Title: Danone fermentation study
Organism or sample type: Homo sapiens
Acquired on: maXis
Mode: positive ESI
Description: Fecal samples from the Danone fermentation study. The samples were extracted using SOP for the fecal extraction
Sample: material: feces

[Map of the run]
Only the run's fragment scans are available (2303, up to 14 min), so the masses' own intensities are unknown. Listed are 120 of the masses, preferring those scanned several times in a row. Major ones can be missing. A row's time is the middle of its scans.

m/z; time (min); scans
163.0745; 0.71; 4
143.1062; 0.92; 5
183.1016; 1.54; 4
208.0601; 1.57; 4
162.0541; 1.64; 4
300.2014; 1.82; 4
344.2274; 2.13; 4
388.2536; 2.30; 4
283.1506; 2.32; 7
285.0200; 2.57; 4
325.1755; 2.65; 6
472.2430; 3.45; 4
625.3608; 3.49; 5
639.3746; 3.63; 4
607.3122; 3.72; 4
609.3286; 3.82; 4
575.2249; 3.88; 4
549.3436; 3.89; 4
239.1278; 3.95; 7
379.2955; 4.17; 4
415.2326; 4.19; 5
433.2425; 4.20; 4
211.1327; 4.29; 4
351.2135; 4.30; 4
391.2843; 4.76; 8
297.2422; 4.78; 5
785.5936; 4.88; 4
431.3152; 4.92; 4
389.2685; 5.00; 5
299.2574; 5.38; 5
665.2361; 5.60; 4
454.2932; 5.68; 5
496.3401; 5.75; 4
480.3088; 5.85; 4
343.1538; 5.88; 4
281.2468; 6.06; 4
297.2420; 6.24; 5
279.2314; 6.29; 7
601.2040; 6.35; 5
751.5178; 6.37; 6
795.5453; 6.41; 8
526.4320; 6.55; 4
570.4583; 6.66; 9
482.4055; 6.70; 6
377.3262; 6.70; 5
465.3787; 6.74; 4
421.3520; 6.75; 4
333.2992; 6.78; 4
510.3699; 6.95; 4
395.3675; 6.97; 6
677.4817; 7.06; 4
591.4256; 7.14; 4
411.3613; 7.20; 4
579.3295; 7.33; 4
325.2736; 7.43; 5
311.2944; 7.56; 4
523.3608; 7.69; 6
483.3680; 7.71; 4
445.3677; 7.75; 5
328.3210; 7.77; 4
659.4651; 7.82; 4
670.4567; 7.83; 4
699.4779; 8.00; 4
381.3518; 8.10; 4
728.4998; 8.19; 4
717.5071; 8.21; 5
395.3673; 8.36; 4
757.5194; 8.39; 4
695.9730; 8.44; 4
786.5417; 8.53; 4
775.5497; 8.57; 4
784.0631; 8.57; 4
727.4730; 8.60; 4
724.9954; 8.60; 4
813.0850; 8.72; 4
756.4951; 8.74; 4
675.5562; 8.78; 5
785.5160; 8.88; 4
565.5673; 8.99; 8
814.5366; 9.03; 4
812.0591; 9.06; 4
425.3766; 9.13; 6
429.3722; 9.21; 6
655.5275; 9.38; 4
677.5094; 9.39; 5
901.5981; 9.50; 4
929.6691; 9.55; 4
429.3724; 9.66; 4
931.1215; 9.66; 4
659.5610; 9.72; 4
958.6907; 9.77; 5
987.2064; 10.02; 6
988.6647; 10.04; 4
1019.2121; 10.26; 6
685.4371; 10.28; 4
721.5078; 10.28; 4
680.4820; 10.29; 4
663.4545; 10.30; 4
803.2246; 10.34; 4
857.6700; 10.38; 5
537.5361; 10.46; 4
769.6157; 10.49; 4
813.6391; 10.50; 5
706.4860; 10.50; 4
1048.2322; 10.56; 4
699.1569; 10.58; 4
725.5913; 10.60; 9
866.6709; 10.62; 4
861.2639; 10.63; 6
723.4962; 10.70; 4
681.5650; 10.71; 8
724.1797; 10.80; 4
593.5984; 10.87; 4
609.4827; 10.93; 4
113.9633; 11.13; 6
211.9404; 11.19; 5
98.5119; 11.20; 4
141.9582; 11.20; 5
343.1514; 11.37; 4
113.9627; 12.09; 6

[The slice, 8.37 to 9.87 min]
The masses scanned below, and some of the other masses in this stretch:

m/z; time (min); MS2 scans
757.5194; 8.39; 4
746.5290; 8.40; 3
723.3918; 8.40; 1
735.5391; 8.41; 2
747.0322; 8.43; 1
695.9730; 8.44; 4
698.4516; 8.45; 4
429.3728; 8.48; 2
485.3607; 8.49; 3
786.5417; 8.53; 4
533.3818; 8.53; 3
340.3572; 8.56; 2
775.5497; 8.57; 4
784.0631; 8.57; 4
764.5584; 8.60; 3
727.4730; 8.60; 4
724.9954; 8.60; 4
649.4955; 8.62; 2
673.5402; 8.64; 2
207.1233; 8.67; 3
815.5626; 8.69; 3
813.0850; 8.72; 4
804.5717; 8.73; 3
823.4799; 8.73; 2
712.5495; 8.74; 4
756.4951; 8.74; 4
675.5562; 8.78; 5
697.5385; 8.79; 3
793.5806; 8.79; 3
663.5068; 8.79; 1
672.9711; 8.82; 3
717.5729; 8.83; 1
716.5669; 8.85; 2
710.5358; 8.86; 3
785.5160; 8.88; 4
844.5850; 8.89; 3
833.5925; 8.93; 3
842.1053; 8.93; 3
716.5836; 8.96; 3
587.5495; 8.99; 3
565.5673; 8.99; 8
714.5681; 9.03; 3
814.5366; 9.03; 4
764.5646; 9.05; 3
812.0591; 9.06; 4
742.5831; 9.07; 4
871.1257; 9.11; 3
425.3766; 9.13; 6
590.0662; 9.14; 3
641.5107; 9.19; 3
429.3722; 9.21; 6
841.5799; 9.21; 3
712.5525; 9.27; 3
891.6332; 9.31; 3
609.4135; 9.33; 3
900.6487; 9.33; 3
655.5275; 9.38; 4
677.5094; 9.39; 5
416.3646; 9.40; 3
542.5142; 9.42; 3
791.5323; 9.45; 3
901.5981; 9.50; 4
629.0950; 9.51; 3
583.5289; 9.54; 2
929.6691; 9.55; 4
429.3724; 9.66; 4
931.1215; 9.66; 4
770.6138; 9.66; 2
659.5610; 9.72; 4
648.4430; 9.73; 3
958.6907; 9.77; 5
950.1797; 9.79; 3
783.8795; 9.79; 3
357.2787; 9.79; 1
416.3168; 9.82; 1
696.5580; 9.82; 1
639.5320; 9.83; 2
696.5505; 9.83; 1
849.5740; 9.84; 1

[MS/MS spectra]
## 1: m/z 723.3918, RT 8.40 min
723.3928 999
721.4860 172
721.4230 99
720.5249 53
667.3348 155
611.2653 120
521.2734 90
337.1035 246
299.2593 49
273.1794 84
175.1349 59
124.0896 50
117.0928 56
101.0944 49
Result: No formula scored well. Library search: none.

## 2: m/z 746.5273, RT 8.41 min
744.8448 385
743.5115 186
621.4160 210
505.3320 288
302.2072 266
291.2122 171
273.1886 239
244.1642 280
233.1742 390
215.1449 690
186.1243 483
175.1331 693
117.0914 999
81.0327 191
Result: Small ions: 117.0914 C6H13O2+. No formula scored well. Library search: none.

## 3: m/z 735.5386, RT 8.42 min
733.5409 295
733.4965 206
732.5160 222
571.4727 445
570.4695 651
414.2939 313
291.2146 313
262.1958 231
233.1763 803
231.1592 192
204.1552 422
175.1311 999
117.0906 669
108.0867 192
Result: No formula scored well. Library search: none.

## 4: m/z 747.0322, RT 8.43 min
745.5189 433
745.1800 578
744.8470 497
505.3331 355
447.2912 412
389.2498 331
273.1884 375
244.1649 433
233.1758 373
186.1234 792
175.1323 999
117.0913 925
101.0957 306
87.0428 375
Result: Small ions: 117.0913 C6H13O2+, 87.0428 C4H7O2+. No formula scored well. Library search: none.

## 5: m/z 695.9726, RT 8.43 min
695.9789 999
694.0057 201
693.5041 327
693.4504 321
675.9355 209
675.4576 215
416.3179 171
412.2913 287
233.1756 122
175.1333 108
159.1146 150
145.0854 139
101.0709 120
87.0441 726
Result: Small ions: 101.0709 C4H9N2O+, 87.0441 C4H7O2+. No formula scored well. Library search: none.

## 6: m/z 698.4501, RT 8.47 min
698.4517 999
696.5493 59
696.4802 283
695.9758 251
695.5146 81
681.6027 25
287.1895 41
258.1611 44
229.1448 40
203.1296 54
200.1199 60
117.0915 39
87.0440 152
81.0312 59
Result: Small ions: 117.0915 C6H13O2+, 87.0440 C4H7O2+. No formula scored well. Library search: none.

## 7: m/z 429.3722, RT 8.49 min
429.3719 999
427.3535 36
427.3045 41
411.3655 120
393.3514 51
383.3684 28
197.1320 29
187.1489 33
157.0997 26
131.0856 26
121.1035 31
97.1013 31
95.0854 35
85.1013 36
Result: Mass differences fit 2 H2O to 393.3514. Fragment formulas: 393.3514 C29H45+, 85.1013 C6H13+. Tentative composition C29H49O2+.

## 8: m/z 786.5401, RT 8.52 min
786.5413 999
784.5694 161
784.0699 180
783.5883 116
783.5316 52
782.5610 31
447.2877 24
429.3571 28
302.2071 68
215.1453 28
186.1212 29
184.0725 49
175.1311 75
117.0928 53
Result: Tentative composition C46H77NO7P+. This scan alone may not settle the call.

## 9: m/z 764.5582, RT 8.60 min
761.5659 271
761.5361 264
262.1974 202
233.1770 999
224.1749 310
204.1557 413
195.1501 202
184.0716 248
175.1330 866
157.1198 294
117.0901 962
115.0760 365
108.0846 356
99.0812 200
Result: Tentatively the lipid PC O-36:6 (C44H78NO7P, [M+H]+). This scan alone may not settle the call.

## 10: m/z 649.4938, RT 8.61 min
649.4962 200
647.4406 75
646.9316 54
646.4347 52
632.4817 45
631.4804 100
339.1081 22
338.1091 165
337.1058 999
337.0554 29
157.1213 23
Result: Mass differences fit H2O to 631.4804. Ranked ion formulas (unconfirmed): C34H70N2O7P+ 0.45. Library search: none.

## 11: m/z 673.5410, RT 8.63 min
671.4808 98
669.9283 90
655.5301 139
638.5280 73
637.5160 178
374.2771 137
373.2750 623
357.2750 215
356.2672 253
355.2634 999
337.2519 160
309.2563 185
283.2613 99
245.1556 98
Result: Likely formula C42H72O6 ([M+H]+, ion C42H73O6+). Likely class: Steroids and steroid derivatives.

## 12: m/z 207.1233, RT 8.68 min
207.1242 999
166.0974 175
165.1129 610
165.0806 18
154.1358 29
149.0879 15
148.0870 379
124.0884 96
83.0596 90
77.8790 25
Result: Peaks explained: 165.1129 C8H13N4+, 148.0870 C8H10N3+. Likely formula C10H14N4O ([M+H]+, ion C10H15N4O+).

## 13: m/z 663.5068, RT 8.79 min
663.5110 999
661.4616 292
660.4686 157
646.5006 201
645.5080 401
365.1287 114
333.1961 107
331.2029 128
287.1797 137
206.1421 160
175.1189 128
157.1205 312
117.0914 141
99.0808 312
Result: Small ions: 117.0914 C6H13O2+, 99.0808 C6H11O+. No formula scored well. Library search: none.

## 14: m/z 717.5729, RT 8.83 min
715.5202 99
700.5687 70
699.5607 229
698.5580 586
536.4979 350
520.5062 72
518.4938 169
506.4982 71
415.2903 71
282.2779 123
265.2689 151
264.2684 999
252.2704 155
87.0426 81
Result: Probably HexCer 34:1;O3, C40H77NO9, as [M+H]+. The selected precursor is its M+1 isotope peak.

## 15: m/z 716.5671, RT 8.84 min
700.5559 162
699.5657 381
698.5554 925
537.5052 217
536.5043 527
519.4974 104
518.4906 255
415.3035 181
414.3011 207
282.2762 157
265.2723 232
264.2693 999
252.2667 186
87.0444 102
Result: Fragments: 698.5554 C40H76NO8+, 264.2693 C18H34N+. Likely formula C40H77NO9 ([M+H]+, ion C40H78NO9+). Likely class: Sphingolipids.

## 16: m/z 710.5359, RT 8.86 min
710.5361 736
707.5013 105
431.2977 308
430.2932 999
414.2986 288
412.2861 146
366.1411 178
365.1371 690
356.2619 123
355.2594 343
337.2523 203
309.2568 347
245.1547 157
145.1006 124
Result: Assigned ions: 430.2932 C26H40NO4+, 414.2986 C26H40NO3+, 365.1371 C22H21O5+, 355.2594 C24H35O2+, 337.2523 C24H33O+, 309.2568 C23H33+. Likely formula C44H71NO6 ([M+H]+, ion C44H72NO6+). Likely class: Steroids and steroid derivatives.
Chance of each structure for C44H71NO6 [M+H]+:
CCCCCC=CCC=CCCCCCCCC(=O)OC1CCC2(C)C(CCC3C2CC(=O)C2(C)C(C(C)CCC(=O)NCC(=O)O)CCC32)C1 (in silico) 0.17
not listed 0.83

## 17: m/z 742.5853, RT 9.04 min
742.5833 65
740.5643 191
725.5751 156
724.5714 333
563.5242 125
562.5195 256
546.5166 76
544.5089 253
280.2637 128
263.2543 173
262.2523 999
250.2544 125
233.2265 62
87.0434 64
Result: Peaks explained: 724.5714 C42H78NO8+, 262.2523 C18H32N+. Likely formula C42H79NO9 ([M+H]+, ion C42H80NO9+). Likely class: Sphingolipids.

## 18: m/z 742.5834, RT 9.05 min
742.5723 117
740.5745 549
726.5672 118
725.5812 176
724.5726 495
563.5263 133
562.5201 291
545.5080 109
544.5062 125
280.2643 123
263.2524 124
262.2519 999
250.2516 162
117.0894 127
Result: Assigned ions: 724.5726 C42H78NO8+, 562.5201 C36H68NO3+, 262.2519 C18H32N+, 250.2516 C17H32N+. Likely formula C42H79NO9 ([M+H]+, ion C42H80NO9+). Likely class: Sphingolipids.

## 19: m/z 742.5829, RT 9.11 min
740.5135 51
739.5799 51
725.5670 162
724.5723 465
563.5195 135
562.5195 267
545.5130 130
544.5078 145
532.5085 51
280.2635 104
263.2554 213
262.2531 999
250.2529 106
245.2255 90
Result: Assigned product ions: 724.5723 C42H78NO8+, 563.5195 C40H67O+, 562.5195 C36H68NO3+, 545.5130 C33H69O5+, 544.5078 C36H66NO2+, 262.2531 C18H32N+. The ion is C42H80NO9+. Likely class: Sphingolipids.

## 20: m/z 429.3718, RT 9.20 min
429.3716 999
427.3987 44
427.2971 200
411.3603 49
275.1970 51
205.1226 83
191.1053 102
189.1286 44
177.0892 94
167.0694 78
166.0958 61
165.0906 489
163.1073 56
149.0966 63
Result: Assigned product ions: 191.1053 C12H15O2+, 165.0906 C10H13O2+. The ion is C29H49O2+.

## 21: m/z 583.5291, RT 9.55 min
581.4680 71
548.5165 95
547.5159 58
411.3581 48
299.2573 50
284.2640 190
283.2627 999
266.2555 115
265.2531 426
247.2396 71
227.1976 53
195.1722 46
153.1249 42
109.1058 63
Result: Peaks explained: 299.2573 C18H35O3+, 283.2627 C18H35O2+, 265.2531 C18H33O+, 247.2396 C18H31+. Likely formula C36H70O5 ([M+H]+, ion C36H71O5+). Likely class: Fatty Acyls.
Chance of each structure for C36H70O5 [M+H]+:
12-(12-hydroxyoctadecanoyloxy)octadecanoic acid, CCCCCCC(O)CCCCCCCCCCC(=O)OC(CCCCCC)CCCCCCCCCCC(=O)O 0.13
12-(7-hydroxyoctadecanoyloxy)octadecanoic acid, CCCCCCCCCCCC(O)CCCCCC(=O)OC(CCCCCC)CCCCCCCCCCC(=O)O 0.06
not listed 0.81

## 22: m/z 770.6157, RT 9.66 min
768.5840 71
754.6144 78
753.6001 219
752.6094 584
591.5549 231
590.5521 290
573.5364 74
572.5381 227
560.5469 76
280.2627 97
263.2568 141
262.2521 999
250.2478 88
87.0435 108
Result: Fragment formulas: 590.5521 C38H72NO3+, 572.5381 C38H70NO2+, 262.2521 C18H32N+, 87.0435 C4H7O2+. Likely formula C44H83NO9 ([M+H]+, ion C44H84NO9+). Likely class: Sphingolipids.

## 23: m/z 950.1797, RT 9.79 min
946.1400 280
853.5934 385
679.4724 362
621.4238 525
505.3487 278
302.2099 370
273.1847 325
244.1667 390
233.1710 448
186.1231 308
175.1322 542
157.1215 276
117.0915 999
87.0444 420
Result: Small ions: 117.0915 C6H13O2+, 87.0444 C4H7O2+. No formula scored well. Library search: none.

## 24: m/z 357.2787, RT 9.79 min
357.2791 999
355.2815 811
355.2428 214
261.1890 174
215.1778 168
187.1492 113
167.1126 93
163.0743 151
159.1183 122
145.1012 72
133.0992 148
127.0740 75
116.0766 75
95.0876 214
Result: Fragments: 215.1778 C16H23+, 163.0743 C10H11O2+, 145.1012 C11H13+, 127.0740 C7H11O2+. Tentative composition C24H37O2+.

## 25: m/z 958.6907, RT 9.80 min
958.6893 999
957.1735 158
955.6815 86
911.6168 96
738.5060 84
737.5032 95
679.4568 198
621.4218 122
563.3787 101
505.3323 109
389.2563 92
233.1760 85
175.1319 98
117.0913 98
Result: Small ions: 117.0913 C6H13O2+. No formula scored well. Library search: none.

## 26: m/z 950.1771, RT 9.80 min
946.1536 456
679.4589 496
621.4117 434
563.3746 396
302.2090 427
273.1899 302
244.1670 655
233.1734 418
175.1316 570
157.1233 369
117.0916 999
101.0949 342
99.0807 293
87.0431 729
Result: Small ions: 117.0916 C6H13O2+, 99.0807 C6H11O+, 87.0431 C4H7O2+. No formula scored well. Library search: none.

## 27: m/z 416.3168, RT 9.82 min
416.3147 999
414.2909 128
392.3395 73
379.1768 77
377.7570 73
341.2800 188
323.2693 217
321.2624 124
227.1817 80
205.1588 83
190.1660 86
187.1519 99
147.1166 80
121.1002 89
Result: Assigned ions: 205.1588 C14H21O+, 147.1166 C11H15+, 121.1002 C9H13+. Tentative composition C26H42NO3+.

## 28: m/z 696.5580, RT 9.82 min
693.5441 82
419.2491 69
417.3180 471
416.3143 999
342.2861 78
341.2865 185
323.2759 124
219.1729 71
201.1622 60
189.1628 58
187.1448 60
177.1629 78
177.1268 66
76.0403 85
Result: Fragments: 416.3143 C26H42NO3+, 219.1729 C15H23O+, 177.1629 C13H21+. Tentative composition C44H74NO5+.
Chance of each structure for C44H73NO5 [M+H]+:
CCCCCC=CCC=CCCCCCCCC(=O)OC1CCC2(C)C(CCC3C2CCC2(C)C(C(C)CCC(=O)NCC(=O)O)CCC32)C1 0.20
not listed 0.80

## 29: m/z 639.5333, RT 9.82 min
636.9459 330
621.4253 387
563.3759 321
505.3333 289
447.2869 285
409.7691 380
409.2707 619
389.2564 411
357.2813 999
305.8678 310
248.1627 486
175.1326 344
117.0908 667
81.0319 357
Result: Fragment formulas: 175.1326 C9H19O3+, 117.0908 C6H13O2+. Tentative composition C42H71O4+. Some main peaks are unassigned, so the spectrum may be mixed.

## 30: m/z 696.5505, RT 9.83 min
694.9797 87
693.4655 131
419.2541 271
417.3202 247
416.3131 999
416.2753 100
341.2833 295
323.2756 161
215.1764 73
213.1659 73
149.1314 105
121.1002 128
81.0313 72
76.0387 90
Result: Tentative composition C44H74NO5+. This scan alone may not settle the call.
Chance of each structure for C44H73NO5 [M+H]+:
CCCCCC=CCC=CCCCCCCCC(=O)OC1CCC2(C)C(CCC3C2CCC2(C)C(C(C)CCC(=O)NCC(=O)O)CCC32)C1 0.17
not listed 0.83

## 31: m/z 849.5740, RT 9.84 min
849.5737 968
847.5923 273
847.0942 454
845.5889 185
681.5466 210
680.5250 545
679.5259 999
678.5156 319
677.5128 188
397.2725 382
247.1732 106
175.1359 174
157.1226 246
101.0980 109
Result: Small ions: 157.1226 C9H17O2+. No formula scored well. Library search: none.

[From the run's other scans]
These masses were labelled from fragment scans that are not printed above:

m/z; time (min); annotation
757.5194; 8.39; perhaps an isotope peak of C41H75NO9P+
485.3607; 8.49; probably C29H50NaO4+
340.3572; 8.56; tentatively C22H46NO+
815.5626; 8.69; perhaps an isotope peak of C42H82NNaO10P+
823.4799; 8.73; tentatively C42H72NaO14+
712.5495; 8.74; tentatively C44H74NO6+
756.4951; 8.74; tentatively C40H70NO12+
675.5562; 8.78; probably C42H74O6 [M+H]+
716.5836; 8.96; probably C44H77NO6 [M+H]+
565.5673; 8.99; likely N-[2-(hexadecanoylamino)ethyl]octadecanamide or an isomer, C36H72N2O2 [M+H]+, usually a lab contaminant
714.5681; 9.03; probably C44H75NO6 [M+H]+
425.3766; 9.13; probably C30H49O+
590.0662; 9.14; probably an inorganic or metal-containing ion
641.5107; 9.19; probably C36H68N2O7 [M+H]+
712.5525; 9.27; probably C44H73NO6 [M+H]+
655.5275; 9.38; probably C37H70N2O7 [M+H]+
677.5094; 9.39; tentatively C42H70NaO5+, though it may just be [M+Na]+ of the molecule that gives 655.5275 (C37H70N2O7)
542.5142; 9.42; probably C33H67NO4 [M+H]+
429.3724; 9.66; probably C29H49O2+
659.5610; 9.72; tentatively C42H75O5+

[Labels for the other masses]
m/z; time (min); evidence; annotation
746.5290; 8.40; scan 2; unknown
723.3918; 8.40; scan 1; unknown
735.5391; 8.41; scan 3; unknown
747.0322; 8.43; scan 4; unknown
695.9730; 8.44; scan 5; unknown
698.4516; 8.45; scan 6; unknown
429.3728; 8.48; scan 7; tentatively C29H49O2+
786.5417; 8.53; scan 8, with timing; tentatively C46H77NO7P+, though it may just be [M+Na]+ of the molecule that gives 764.5584 (tentatively PC O-36:6)
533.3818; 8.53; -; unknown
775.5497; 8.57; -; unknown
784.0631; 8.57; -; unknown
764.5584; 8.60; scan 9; tentatively PC O-36:6, C44H78NO7P [M+H]+
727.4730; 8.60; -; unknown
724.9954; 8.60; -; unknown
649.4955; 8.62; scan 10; unknown
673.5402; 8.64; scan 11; probably C42H72O6 [M+H]+
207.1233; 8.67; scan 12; probably C10H14N4O [M+H]+
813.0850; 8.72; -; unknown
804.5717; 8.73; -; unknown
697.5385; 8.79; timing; probably [M+Na]+ of the molecule that gives 675.5562 (C42H74O6)
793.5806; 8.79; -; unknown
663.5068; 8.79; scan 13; unknown
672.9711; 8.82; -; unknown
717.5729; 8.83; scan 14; perhaps an isotope peak of C40H78NO9+
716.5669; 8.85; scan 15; probably C40H77NO9 [M+H]+
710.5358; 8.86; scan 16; probably C44H71NO6 [M+H]+
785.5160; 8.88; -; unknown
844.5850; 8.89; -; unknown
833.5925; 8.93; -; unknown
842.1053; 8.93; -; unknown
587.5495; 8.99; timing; probably [M+Na]+ of the molecule that gives 565.5673 (likely N-[2-(hexadecanoylamino)ethyl]octadecanamide or an isomer), usually a lab contaminant
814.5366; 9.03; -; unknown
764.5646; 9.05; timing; probably [M+Na]+ of the molecule that gives 742.5831 (C42H79NO9)
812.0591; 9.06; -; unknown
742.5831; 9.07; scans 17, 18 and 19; probably C42H79NO9 [M+H]+
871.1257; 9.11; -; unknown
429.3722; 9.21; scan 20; C29H49O2+
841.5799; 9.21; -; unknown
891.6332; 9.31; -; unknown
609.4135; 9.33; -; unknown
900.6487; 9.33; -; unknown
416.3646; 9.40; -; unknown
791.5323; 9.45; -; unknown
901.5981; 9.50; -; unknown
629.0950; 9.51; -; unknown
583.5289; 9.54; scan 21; probably C36H70O5 [M+H]+
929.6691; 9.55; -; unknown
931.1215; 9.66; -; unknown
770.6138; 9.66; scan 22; probably C44H83NO9 [M+H]+
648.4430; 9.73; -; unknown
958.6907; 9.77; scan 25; unknown
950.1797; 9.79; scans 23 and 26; unknown
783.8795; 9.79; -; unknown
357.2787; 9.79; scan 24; tentatively C24H37O2+
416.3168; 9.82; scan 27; tentatively C26H42NO3+
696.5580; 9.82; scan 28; tentatively C44H74NO5+
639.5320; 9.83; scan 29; tentatively C42H71O4+ (the spectrum may be mixed)
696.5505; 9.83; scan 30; tentatively C44H74NO5+
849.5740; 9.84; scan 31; unknown

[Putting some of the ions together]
- At 8.78 min, 2 masses probably come from one molecule, C42H74O6: 675.5562 [M+H]+ and 697.5385 [M+Na]+.
- At 8.99 min, 2 masses probably come from one molecule, likely N-[2-(hexadecanoylamino)ethyl]octadecanamide or an isomer (C36H72N2O2), usually a lab contaminant: 565.5673 [M+H]+ and 587.5495 [M+Na]+.
- At 9.07 min, 2 masses probably come from one molecule, C42H79NO9: 742.5831 [M+H]+ and 764.5646 [M+Na]+.